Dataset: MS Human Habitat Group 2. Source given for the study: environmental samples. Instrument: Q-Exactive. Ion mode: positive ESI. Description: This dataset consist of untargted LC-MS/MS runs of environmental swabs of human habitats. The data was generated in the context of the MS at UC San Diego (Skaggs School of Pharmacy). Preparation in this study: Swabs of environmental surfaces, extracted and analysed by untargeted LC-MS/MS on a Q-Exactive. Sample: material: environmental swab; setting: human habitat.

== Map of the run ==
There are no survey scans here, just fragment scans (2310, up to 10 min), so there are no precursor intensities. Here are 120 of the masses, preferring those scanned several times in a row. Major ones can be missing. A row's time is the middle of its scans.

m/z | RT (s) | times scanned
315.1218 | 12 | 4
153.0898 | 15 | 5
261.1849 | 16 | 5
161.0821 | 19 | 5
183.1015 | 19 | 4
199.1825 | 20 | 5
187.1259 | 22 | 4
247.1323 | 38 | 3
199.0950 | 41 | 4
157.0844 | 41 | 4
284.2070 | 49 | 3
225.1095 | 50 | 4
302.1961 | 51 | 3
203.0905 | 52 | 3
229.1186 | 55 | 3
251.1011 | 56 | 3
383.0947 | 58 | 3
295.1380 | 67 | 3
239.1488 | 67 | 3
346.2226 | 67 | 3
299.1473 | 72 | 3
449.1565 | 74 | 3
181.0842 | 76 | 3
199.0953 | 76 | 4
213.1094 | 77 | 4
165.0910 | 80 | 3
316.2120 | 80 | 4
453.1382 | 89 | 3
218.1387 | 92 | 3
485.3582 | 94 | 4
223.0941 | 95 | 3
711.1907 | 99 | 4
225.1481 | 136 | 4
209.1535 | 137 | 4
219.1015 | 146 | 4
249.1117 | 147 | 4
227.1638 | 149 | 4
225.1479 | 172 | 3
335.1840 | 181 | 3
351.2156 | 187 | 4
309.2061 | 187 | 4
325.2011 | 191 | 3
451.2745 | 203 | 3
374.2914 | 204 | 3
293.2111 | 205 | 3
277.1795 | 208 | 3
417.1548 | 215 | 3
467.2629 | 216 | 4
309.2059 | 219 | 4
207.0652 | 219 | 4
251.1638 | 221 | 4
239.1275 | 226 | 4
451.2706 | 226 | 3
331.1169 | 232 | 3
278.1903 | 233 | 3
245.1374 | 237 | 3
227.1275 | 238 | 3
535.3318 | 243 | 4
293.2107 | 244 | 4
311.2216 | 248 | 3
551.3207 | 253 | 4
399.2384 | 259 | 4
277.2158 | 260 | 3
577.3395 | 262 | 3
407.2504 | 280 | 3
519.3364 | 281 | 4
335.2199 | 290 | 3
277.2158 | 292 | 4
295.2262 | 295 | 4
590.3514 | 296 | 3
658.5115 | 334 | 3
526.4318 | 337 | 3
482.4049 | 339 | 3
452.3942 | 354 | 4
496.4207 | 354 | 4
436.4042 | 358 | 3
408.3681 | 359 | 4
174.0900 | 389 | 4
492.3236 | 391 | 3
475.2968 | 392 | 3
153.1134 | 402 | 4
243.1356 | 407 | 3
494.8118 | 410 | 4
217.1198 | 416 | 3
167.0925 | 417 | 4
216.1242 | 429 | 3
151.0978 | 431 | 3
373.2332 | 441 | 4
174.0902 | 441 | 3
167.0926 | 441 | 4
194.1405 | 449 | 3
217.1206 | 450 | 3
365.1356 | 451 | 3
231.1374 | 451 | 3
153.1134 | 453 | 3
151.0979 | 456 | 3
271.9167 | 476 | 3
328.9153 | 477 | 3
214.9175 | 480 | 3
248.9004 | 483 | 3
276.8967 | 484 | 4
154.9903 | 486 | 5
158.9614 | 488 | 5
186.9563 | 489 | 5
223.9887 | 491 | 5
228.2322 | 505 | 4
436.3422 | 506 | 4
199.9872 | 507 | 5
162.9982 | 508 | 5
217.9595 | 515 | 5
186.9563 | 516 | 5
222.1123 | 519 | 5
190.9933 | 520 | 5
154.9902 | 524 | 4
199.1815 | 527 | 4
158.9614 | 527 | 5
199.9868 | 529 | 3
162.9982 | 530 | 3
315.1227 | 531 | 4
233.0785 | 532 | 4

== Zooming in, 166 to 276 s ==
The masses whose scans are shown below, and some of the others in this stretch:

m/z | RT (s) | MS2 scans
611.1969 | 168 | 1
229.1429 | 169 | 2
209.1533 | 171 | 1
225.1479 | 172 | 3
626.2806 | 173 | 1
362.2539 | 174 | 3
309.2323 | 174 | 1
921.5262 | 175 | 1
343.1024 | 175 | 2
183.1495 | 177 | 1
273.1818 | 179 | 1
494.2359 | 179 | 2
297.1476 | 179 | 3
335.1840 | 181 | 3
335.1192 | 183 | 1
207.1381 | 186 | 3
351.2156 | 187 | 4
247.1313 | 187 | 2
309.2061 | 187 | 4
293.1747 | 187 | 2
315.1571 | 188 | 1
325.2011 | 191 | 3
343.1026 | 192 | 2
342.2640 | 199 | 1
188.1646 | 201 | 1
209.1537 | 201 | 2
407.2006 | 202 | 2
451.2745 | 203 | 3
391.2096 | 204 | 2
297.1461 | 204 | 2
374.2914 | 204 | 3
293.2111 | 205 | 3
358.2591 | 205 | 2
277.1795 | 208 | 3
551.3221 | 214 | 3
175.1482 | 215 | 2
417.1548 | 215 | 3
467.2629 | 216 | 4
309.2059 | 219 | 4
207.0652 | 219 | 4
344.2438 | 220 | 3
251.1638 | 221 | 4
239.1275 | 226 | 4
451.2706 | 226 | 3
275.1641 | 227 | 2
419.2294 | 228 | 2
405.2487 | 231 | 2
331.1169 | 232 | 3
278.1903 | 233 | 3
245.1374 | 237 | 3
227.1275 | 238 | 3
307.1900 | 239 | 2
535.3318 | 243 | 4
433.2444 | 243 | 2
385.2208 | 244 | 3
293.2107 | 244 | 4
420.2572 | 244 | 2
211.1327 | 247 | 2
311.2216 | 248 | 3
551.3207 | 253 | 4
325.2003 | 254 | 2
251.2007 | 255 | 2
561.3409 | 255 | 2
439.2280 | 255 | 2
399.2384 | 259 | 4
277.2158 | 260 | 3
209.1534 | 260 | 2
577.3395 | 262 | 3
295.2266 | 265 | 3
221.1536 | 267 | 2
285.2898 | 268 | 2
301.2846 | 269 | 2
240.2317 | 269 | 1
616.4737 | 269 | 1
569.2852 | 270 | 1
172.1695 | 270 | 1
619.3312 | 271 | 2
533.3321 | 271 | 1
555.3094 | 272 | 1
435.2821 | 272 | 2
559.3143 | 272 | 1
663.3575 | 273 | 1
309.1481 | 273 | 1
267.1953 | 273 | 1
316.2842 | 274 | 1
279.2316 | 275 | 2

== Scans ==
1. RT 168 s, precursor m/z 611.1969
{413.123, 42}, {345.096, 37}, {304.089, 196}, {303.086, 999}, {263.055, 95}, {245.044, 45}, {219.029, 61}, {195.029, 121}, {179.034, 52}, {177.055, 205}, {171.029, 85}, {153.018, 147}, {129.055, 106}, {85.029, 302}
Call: [M+H]+ of C28H34O15; a weak lead is Hesperidin, COc1ccc(C2CC(=O)c3c(O)cc(OC4OC(COC5OC(C)C(O)C(O)C5O)C(O)C(O)C4O)cc3O2)cc1O or something close to it. Class: Flavonoids.
Assigned peaks:
413.123: C22H21O8+
303.086: C16H15O6+
263.055: C13H11O6+
245.044: C13H9O5+
219.029: C11H7O5+
195.029: C9H7O5+
179.034: C9H7O4+
177.055: C10H9O3+
171.029: C7H7O5+
153.018: C7H5O4+
129.055: C6H9O3+
85.029: C4H5O2+

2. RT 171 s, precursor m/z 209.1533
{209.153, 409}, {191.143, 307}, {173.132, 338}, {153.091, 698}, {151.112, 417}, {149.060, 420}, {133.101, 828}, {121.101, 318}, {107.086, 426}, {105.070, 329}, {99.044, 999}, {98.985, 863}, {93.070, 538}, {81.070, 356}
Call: C13H21O2+; most likely C13H20O2 as [M+H]+. No structure assigned.
Assigned peaks:
209.153: C13H21O2+ (precursor)
191.143: C13H19O+ (H2O lost)
173.132: C13H17+ (2 H2O lost)
153.091: C9H13O2+ (C4H8 lost)
151.112: C10H15O+ (C3H6O lost)
133.101: C10H13+ (C3H8O2 lost)
121.101: C9H13+ (C4H8O2 lost)
107.086: C8H11+
105.070: C8H9+
99.044: C5H7O2+
93.070: C7H9+
81.070: C6H9+

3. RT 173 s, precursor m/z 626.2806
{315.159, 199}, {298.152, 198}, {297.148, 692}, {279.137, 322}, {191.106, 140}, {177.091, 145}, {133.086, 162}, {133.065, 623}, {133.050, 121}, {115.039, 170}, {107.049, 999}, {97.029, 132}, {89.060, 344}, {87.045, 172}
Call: C30H44NO13+; most likely C30H40O13 as [M+NH4]+. No structure assigned. Class: Diarylheptanoids.
Chance of each structure for C30H40O13 [M+NH4]+:
5% O=C(CCc1ccc(O)cc1)CC(CCc1ccc(O)cc1)OC1OC(CO)C(O)C(O)C1OC1OCC(O)(CO)C1O
4% O=C(CCc1ccc(O)cc1)CC(CCc1ccc(O)cc1)OC1OC(COC2OC(CO)C(O)C2O)C(O)C(O)C1O
4% O=C(CCc1ccc(O)cc1)CC(CCc1ccc(O)cc1)OC1OC(COC2OCC(O)(CO)C2O)C(O)C(O)C1O
3% O=C(CCc1ccc(O)cc1)CC(CCc1ccc(O)cc1)OC1OCC(O)C(OC2OC(CO)C(O)C(O)C2O)C1O
84% none of these
Assigned peaks:
315.159: C19H23O4+
297.148: C19H21O3+
279.137: C19H19O2+
191.106: C12H15O2+
177.091: C11H13O2+
133.086: C6H13O3+
133.065: C9H9O+
133.050: C5H9O4+
115.039: C5H7O3+
107.049: C7H7O+
97.029: C5H5O2+
89.060: C4H9O2+
87.045: C4H7O2+

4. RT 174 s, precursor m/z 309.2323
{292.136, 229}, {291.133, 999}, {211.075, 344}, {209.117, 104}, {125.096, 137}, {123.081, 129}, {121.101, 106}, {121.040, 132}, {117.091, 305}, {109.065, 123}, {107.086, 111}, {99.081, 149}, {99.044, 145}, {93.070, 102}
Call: Small ions: 121.101 C9H13+, 117.091 C6H13O2+, 109.065 C7H9O+, 107.086 C8H11+, 99.081 C6H11O+, 99.044 C5H7O2+, 93.070 C7H9+.

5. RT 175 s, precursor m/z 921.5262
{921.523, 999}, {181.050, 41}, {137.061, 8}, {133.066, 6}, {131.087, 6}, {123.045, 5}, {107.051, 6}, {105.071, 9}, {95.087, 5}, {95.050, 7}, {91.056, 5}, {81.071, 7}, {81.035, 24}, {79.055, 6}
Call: Best ion formula, uncertain: C40H82NaO21+. This ion alone may not settle the call.

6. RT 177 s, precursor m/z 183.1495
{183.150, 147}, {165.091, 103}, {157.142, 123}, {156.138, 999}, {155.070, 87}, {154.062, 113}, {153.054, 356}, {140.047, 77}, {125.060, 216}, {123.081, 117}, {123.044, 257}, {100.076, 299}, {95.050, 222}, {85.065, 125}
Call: C10H19N2O+; most likely C10H18N2O as [M+H]+. No structure assigned.
Assigned peaks:
183.150: C10H19N2O+ (precursor)
156.138: C9H18NO+ (HCN lost)
100.076: C5H10NO+ (C5H9N lost)
95.050: C6H7O+ (C4H12N2 lost)
85.065: C5H9O+ (C5H10N2 lost)

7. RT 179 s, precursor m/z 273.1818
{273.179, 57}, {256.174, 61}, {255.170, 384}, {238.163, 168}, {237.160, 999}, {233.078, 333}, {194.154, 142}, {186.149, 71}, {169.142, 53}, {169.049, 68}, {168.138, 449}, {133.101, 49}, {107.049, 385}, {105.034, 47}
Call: Best ion formula, uncertain: C13H25N2O4+.
Assigned peaks:
273.179: C13H25N2O4+ (precursor)
255.170: C13H23N2O3+ (H2O lost)
237.160: C13H21N2O2+ (2 H2O lost)
194.154: C12H20NO+ (CH5NO3 lost)
186.149: C10H20NO2+ (C3H5NO2 lost)
168.138: C10H18NO+
133.101: C10H13+
107.049: C7H7O+
105.034: C7H5O+

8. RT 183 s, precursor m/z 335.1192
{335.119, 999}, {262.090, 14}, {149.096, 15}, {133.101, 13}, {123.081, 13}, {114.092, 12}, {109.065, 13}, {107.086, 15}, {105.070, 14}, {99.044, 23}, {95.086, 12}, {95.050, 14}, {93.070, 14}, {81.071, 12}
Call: Candidate ion formulas, none certain: C11H19N4O8+, score 0.55. The first would be C11H18N4O8 as [M+H]+. Assuming C11H19N4O8+: fragments: 114.092 C6H12NO+, 109.065 C7H9O+, 107.086 C8H11+, 105.070 C8H9+, 99.044 C5H7O2+, 95.086 C7H11+, 95.050 C6H7O+, 93.070 C7H9+, 81.071 C6H9+.

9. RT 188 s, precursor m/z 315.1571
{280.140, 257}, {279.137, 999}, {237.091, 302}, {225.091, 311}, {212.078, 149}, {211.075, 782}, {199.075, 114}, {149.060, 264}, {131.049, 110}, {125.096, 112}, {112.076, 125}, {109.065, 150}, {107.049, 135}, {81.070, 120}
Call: C19H23O4+; most likely C19H22O4 as [M+H]+. No structure assigned.
Chance of each structure for C19H22O4 [M+H]+:
15% Oc1ccc2cc1Oc1ccc(cc1)CCC(O)CC(O)CC2
5% Oc1ccc2cc1Oc1ccc(cc1)CCCCC(O)C(O)C2 (in silico)
80% none of these
Assigned peaks:
279.137: C19H19O2+ (2 H2O lost)
237.091: C16H13O2+
225.091: C15H13O2+ (C4H10O2 lost)
211.075: C14H11O2+
199.075: C13H11O2+
149.060: C9H9O2+
131.049: C9H7O+
125.096: C8H13O+
109.065: C7H9O+
107.049: C7H7O+
81.070: C6H9+

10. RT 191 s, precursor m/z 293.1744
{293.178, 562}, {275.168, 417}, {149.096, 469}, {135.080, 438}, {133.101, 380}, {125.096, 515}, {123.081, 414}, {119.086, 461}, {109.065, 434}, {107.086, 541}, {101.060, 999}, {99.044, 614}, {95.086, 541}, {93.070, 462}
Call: Candidate ion formulas, none certain: C17H25O4+, score 0.81. Assuming C17H25O4+: assigned ions: 149.096 C10H13O+, 135.080 C9H11O+, 133.101 C10H13+, 125.096 C8H13O+, 119.086 C9H11+, 109.065 C7H9O+, 107.086 C8H11+, 101.060 C5H9O2+, 99.044 C5H7O2+, 95.086 C7H11+, 93.070 C7H9+. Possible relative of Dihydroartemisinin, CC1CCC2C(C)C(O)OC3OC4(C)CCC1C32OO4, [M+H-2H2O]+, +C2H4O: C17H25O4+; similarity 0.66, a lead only.

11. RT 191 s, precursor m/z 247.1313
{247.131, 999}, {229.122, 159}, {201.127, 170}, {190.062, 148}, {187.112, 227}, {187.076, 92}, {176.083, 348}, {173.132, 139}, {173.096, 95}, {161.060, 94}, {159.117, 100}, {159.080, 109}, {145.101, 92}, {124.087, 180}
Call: Best ion formula, uncertain: C13H20NaO3+. This ion alone may not settle the call.
Assigned peaks:
247.131: C13H20NaO3+ (precursor)
187.112: C13H15O+
173.132: C13H17+
173.096: C12H13O+
159.117: C12H15+
159.080: C11H11O+
145.101: C11H13+

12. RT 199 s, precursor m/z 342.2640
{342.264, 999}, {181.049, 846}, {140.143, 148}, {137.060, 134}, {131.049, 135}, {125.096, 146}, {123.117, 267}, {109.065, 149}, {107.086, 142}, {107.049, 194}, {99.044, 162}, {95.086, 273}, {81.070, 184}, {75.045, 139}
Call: Best ion formula, uncertain: C19H36NO4+.
Assigned peaks:
342.264: C19H36NO4+ (precursor)
140.143: C9H18N+
137.060: C8H9O2+
131.049: C9H7O+
125.096: C8H13O+
123.117: C9H15+
109.065: C7H9O+
107.086: C8H11+
107.049: C7H7O+
99.044: C5H7O2+
95.086: C7H11+
81.070: C6H9+
75.045: C3H7O2+

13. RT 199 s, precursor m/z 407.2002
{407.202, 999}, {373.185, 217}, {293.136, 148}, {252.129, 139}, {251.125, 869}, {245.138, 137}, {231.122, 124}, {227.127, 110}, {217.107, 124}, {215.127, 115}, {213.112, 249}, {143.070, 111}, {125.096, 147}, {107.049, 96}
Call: Small ions: 143.070 C7H11O3+, 125.096 C8H13O+, 107.049 C7H7O+.

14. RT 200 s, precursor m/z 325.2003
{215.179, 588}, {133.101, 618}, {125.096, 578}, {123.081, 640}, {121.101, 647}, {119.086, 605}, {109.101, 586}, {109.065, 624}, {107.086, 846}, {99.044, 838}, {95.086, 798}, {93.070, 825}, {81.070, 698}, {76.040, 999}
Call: C18H29O5+; most likely C18H28O5 as [M+H]+. No structure assigned.
Chance of each structure for C18H28O5 [M+H]+:
9% Hymeglusin, CC(=CC(=O)O)C=C(C)CC(C)CCCCC1OC(=O)C1CO
5% CC12CC3OCCCC3OC1CC1OC3CCCOC3CC1O2
86% none of these
Assigned peaks:
215.179: C16H23+
133.101: C10H13+
125.096: C8H13O+
121.101: C9H13+
119.086: C9H11+
109.101: C8H13+
109.065: C7H9O+
107.086: C8H11+
99.044: C5H7O2+
95.086: C7H11+
93.070: C7H9+
81.070: C6H9+

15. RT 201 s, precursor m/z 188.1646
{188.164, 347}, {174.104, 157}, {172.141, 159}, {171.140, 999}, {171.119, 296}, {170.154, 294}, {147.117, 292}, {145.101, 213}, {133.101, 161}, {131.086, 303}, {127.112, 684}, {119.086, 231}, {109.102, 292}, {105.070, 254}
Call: Precursor loses H2O to 170.154. Small ions: 170.154 C10H20NO+, 127.112 C8H15O+.

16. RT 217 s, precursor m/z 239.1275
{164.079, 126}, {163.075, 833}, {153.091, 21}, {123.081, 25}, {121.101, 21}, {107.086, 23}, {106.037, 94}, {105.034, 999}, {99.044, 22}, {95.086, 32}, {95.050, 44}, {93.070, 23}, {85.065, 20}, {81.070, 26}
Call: C13H19O4+; most likely C13H18O4 as [M+H]+. No structure assigned. Class: Benzene and substituted derivatives.
Assigned peaks:
163.075: C10H11O2+ (C3H8O2 lost)
105.034: C7H5O+
95.050: C6H7O+

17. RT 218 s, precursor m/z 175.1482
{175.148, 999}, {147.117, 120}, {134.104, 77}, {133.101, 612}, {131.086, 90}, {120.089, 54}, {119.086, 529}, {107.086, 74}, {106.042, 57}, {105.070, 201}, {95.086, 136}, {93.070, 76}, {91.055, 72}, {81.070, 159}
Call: Composition C13H19+; not identified further.
Chance of each structure for C13H20O [M+H-H2O]+:
12% 2,5,5-trimethyl-1,3,6,7-tetrahydronaphthalen-2-ol, CC1(O)CC=C2C(=CCCC2(C)C)C1
3% CC1=CC2=CC(O)CC(C)(C)C2CC1 (in silico)
85% none of these
Assigned peaks:
175.148: C13H19+ (precursor)
147.117: C11H15+ (C2H4 lost)
133.101: C10H13+ (C3H6 lost)
131.086: C10H11+ (C3H8 lost)
119.086: C9H11+ (C4H8 lost)
107.086: C8H11+ (C5H8 lost)
105.070: C8H9+ (C5H10 lost)
95.086: C7H11+ (C6H8 lost)
93.070: C7H9+ (C6H10 lost)
91.055: C7H7+ (C6H12 lost)
81.070: C6H9+ (C7H10 lost)

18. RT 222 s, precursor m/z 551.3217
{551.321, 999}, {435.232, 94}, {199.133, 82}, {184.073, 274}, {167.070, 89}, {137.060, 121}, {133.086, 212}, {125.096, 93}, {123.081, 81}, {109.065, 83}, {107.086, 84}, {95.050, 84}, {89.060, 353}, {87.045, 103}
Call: Precursor ion composition C30H47O9+; no structure assigned.
Assigned peaks:
551.321: C30H47O9+ (precursor)
199.133: C11H19O3+
167.070: C9H11O3+
137.060: C8H9O2+
133.086: C6H13O3+
125.096: C8H13O+
109.065: C7H9O+
107.086: C8H11+
95.050: C6H7O+
89.060: C4H9O2+
87.045: C4H7O2+

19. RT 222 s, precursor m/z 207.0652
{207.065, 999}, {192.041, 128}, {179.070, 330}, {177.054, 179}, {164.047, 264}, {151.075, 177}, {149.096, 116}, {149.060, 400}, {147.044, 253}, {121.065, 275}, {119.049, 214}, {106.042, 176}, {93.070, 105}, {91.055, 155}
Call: Composition C11H11O4+; not identified further.
Assigned peaks:
207.065: C11H11O4+ (precursor)
192.041: C10H8O4+•
179.070: C10H11O3+ (CO lost)
177.054: C10H9O3+ (CH2O lost)
164.047: C9H8O3+•
151.075: C9H11O2+ (C2O2 lost)
149.060: C9H9O2+ (C2H2O2 lost)
147.044: C9H7O2+ (C2H4O2 lost)
121.065: C8H9O+ (C3H2O3 lost)
119.049: C8H7O+ (C3H4O3 lost)
106.042: C7H6O+•
93.070: C7H9+
91.055: C7H7+

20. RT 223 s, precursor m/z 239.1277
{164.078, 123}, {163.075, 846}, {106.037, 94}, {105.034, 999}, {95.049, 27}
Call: C13H19O4+; most likely C13H18O4 as [M+H]+. No structure assigned. Class: Benzene and substituted derivatives.
Assigned peaks:
163.075: C10H11O2+ (C3H8O2 lost)
105.034: C7H5O+

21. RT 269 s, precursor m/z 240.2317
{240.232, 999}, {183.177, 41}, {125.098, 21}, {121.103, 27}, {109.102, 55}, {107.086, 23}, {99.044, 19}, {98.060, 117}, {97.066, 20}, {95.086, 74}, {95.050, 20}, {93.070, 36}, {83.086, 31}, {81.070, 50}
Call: Best ion formula, uncertain: C15H30NO+.
Assigned peaks:
240.232: C15H30NO+ (precursor)
109.102: C8H13+
107.086: C8H11+
98.060: C5H8NO+
95.086: C7H11+
95.050: C6H7O+
93.070: C7H9+
83.086: C6H11+
81.070: C6H9+

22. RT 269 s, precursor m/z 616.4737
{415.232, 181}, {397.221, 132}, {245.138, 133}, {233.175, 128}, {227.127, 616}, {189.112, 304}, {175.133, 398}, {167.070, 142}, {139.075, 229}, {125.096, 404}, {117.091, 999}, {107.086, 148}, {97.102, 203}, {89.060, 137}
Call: Small ions: 125.096 C8H13O+, 117.091 C6H13O2+, 107.086 C8H11+, 97.102 C7H13+, 89.060 C4H9O2+.

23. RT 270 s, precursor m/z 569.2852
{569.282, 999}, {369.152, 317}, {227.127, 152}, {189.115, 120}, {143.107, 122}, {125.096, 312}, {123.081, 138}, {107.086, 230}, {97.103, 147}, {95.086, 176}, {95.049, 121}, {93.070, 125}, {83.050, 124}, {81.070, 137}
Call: Small ions: 143.107 C8H15O2+, 125.096 C8H13O+, 107.086 C8H11+, 95.086 C7H11+, 95.049 C6H7O+, 93.070 C7H9+, 83.050 C5H7O+, 81.070 C6H9+.

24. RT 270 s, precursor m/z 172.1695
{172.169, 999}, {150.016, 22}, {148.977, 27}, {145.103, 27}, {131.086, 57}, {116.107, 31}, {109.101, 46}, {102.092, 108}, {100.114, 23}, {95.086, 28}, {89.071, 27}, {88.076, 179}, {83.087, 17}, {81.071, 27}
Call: Best ion formula, uncertain: C10H22NO+. This spectrum alone may not be enough to confirm it.
Chance of each structure for C10H21NO [M+H]+:
11% Decanamide, CCCCCCCCCC(N)=O
89% none of these
Assigned peaks:
172.169: C10H22NO+ (precursor)
116.107: C6H14NO+ (C4H8 lost)
109.101: C8H13+
102.092: C5H12NO+ (C5H10 lost)
95.086: C7H11+
88.076: C4H10NO+ (C6H12 lost)
81.071: C6H9+

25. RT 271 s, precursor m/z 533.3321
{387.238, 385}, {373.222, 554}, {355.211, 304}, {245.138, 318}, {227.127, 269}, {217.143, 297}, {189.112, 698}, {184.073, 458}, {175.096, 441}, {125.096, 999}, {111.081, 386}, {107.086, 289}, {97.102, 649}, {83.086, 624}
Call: Formula C27H48O10 ([M+H]+), rings plus double bonds: 4. No structure assigned.
Assigned peaks:
387.238: C20H35O7+
373.222: C19H33O7+
355.211: C19H31O6+
245.138: C12H21O5+
227.127: C12H19O4+
217.143: C11H21O4+
189.112: C9H17O4+
175.096: C8H15O4+
125.096: C8H13O+
111.081: C7H11O+
107.086: C8H11+
97.102: C7H13+
83.086: C6H11+

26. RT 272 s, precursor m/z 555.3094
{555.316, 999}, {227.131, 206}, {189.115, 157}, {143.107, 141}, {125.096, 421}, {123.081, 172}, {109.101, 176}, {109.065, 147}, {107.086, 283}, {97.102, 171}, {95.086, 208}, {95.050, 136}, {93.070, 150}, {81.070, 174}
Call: Small ions: 143.107 C8H15O2+, 125.096 C8H13O+, 109.101 C8H13+, 109.065 C7H9O+, 107.086 C8H11+, 97.102 C7H13+, 95.086 C7H11+, 95.050 C6H7O+, 93.070 C7H9+, 81.070 C6H9+. Candidate ion formulas, none certain: C28H47N2O7S+, score 0.49.

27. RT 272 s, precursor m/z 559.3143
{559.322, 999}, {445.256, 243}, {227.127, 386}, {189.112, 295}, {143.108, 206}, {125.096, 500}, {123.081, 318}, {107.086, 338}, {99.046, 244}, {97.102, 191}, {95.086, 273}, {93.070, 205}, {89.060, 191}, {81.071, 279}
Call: Small ions: 125.096 C8H13O+, 107.086 C8H11+, 97.102 C7H13+, 95.086 C7H11+, 93.070 C7H9+, 89.060 C4H9O2+. Commonly read as 89.060 (polyethylene glycol unit), though other structures fit.

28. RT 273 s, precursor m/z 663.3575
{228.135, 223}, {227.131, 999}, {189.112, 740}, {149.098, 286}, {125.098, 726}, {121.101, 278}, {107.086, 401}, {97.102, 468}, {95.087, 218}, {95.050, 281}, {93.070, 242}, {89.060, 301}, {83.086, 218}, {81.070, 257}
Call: Best ion formula, uncertain: C32H55O14+. A better scan would help confirm this.

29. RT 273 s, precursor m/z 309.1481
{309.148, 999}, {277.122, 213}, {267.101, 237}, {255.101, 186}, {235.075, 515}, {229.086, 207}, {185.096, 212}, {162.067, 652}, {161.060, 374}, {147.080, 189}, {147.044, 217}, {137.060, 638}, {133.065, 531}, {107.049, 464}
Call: Composition C20H21O3+; not identified further.
Assigned peaks:
309.148: C20H21O3+ (precursor)
277.122: C19H17O2+ (CH4O lost)
267.101: C17H15O3+ (C3H6 lost)
255.101: C16H15O3+ (C4H6 lost)
235.075: C16H11O2+ (C4H10O lost)
229.086: C14H13O3+ (C6H8 lost)
185.096: C13H13O+
162.067: C10H10O2+•
161.060: C10H9O2+
147.080: C10H11O+
147.044: C9H7O2+
137.060: C8H9O2+
133.065: C9H9O+
107.049: C7H7O+

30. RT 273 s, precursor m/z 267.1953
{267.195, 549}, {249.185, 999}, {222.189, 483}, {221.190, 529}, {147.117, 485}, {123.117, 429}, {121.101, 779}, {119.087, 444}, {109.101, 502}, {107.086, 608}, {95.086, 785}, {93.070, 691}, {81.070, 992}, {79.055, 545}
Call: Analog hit: b-Caryophyllene oxide | C=C1CCC2OC2(C)CCC2C1CC2(C)C | [M+H]+ | delta +46.0055 | +CH2O2. Likely C16H26O3, observed as [M+H]+. The scaffold is a hypothesis.
Assigned peaks:
267.195: C16H27O3+ (precursor)
249.185: C16H25O2+ (H2O lost)
221.190: C15H25O+ (CH2O2 lost)
147.117: C11H15+
123.117: C9H15+
121.101: C9H13+
109.101: C8H13+
107.086: C8H11+
95.086: C7H11+
93.070: C7H9+
81.070: C6H9+
79.055: C6H7+

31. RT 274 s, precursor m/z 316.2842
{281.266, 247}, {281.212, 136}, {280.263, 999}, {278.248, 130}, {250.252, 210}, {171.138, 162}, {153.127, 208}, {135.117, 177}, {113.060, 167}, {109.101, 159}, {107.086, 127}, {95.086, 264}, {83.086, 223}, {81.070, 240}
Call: C18H38NO3+; most likely C18H37NO3 as [M+H]+. No structure assigned.
Assigned peaks:
280.263: C18H34NO+ (2 H2O lost)
250.252: C17H32N+
171.138: C10H19O2+
153.127: C10H17O+
135.117: C10H15+
113.060: C6H9O2+
109.101: C8H13+
107.086: C8H11+
95.086: C7H11+
83.086: C6H11+
81.070: C6H9+

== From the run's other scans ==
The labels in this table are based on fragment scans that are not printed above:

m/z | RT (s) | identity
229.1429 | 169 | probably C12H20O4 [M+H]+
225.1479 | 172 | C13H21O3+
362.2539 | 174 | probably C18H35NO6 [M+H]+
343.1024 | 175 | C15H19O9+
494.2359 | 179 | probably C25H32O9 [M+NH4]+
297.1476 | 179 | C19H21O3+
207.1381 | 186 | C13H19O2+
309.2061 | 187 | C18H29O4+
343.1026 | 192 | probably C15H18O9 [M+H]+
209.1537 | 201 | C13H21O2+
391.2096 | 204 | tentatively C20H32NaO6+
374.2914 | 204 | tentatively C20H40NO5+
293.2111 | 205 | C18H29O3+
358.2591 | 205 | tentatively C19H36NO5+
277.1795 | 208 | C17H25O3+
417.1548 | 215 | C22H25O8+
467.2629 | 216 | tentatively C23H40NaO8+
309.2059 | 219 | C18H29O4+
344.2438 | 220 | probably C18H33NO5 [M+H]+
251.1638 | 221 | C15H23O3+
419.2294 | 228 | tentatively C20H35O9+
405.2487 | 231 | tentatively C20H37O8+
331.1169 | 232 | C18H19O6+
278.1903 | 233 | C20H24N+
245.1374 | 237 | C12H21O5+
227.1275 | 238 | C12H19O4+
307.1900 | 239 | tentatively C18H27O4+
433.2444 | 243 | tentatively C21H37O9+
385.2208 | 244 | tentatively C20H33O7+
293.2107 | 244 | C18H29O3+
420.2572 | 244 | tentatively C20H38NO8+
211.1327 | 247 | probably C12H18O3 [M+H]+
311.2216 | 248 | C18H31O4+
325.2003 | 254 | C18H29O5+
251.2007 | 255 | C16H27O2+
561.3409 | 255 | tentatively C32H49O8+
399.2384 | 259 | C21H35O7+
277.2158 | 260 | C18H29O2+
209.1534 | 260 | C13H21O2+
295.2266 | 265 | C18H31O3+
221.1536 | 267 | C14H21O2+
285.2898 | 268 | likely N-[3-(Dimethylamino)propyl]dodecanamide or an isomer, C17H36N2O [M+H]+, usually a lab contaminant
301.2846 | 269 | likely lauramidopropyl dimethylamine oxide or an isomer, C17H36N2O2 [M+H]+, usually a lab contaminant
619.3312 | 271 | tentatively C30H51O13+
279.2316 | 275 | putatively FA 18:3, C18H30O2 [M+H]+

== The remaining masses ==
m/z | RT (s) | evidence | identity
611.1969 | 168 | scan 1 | tentatively Hesperidin or an isomer, C28H34O15 [M+H]+
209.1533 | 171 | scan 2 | probably C13H20O2 [M+H]+
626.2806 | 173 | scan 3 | probably C30H40O13 [M+NH4]+
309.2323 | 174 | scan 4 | unknown
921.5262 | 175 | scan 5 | tentatively C40H82NaO21+
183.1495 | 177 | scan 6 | probably C10H18N2O [M+H]+
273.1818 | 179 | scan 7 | tentatively C13H25N2O4+
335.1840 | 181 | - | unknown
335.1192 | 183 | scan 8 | unknown
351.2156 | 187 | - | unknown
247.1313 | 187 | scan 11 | tentatively C13H20NaO3+
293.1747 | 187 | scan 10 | unknown
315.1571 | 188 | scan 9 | probably C19H22O4 [M+H]+
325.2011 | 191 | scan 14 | probably C18H28O5 [M+H]+
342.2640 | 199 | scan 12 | tentatively C19H36NO4+
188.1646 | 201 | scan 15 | unknown
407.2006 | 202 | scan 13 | unknown
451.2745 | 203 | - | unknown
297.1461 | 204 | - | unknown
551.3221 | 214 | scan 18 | C30H47O9+
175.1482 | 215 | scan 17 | C13H19+
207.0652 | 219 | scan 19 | C11H11O4+
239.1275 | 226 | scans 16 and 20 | probably C13H18O4 [M+H]+
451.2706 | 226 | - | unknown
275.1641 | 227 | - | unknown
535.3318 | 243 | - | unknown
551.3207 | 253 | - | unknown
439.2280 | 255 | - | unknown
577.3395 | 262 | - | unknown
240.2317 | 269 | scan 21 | tentatively C15H30NO+
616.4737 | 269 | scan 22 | unknown
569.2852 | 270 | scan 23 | unknown
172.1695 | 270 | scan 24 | tentatively C10H22NO+
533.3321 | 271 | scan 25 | probably C27H48O10 [M+H]+
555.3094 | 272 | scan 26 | unknown
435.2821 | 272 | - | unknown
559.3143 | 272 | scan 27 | unknown
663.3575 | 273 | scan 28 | tentatively C32H55O14+
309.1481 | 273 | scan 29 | C20H21O3+
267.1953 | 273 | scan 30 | probably C16H26O3 [M+H]+
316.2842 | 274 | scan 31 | probably C18H37NO3 [M+H]+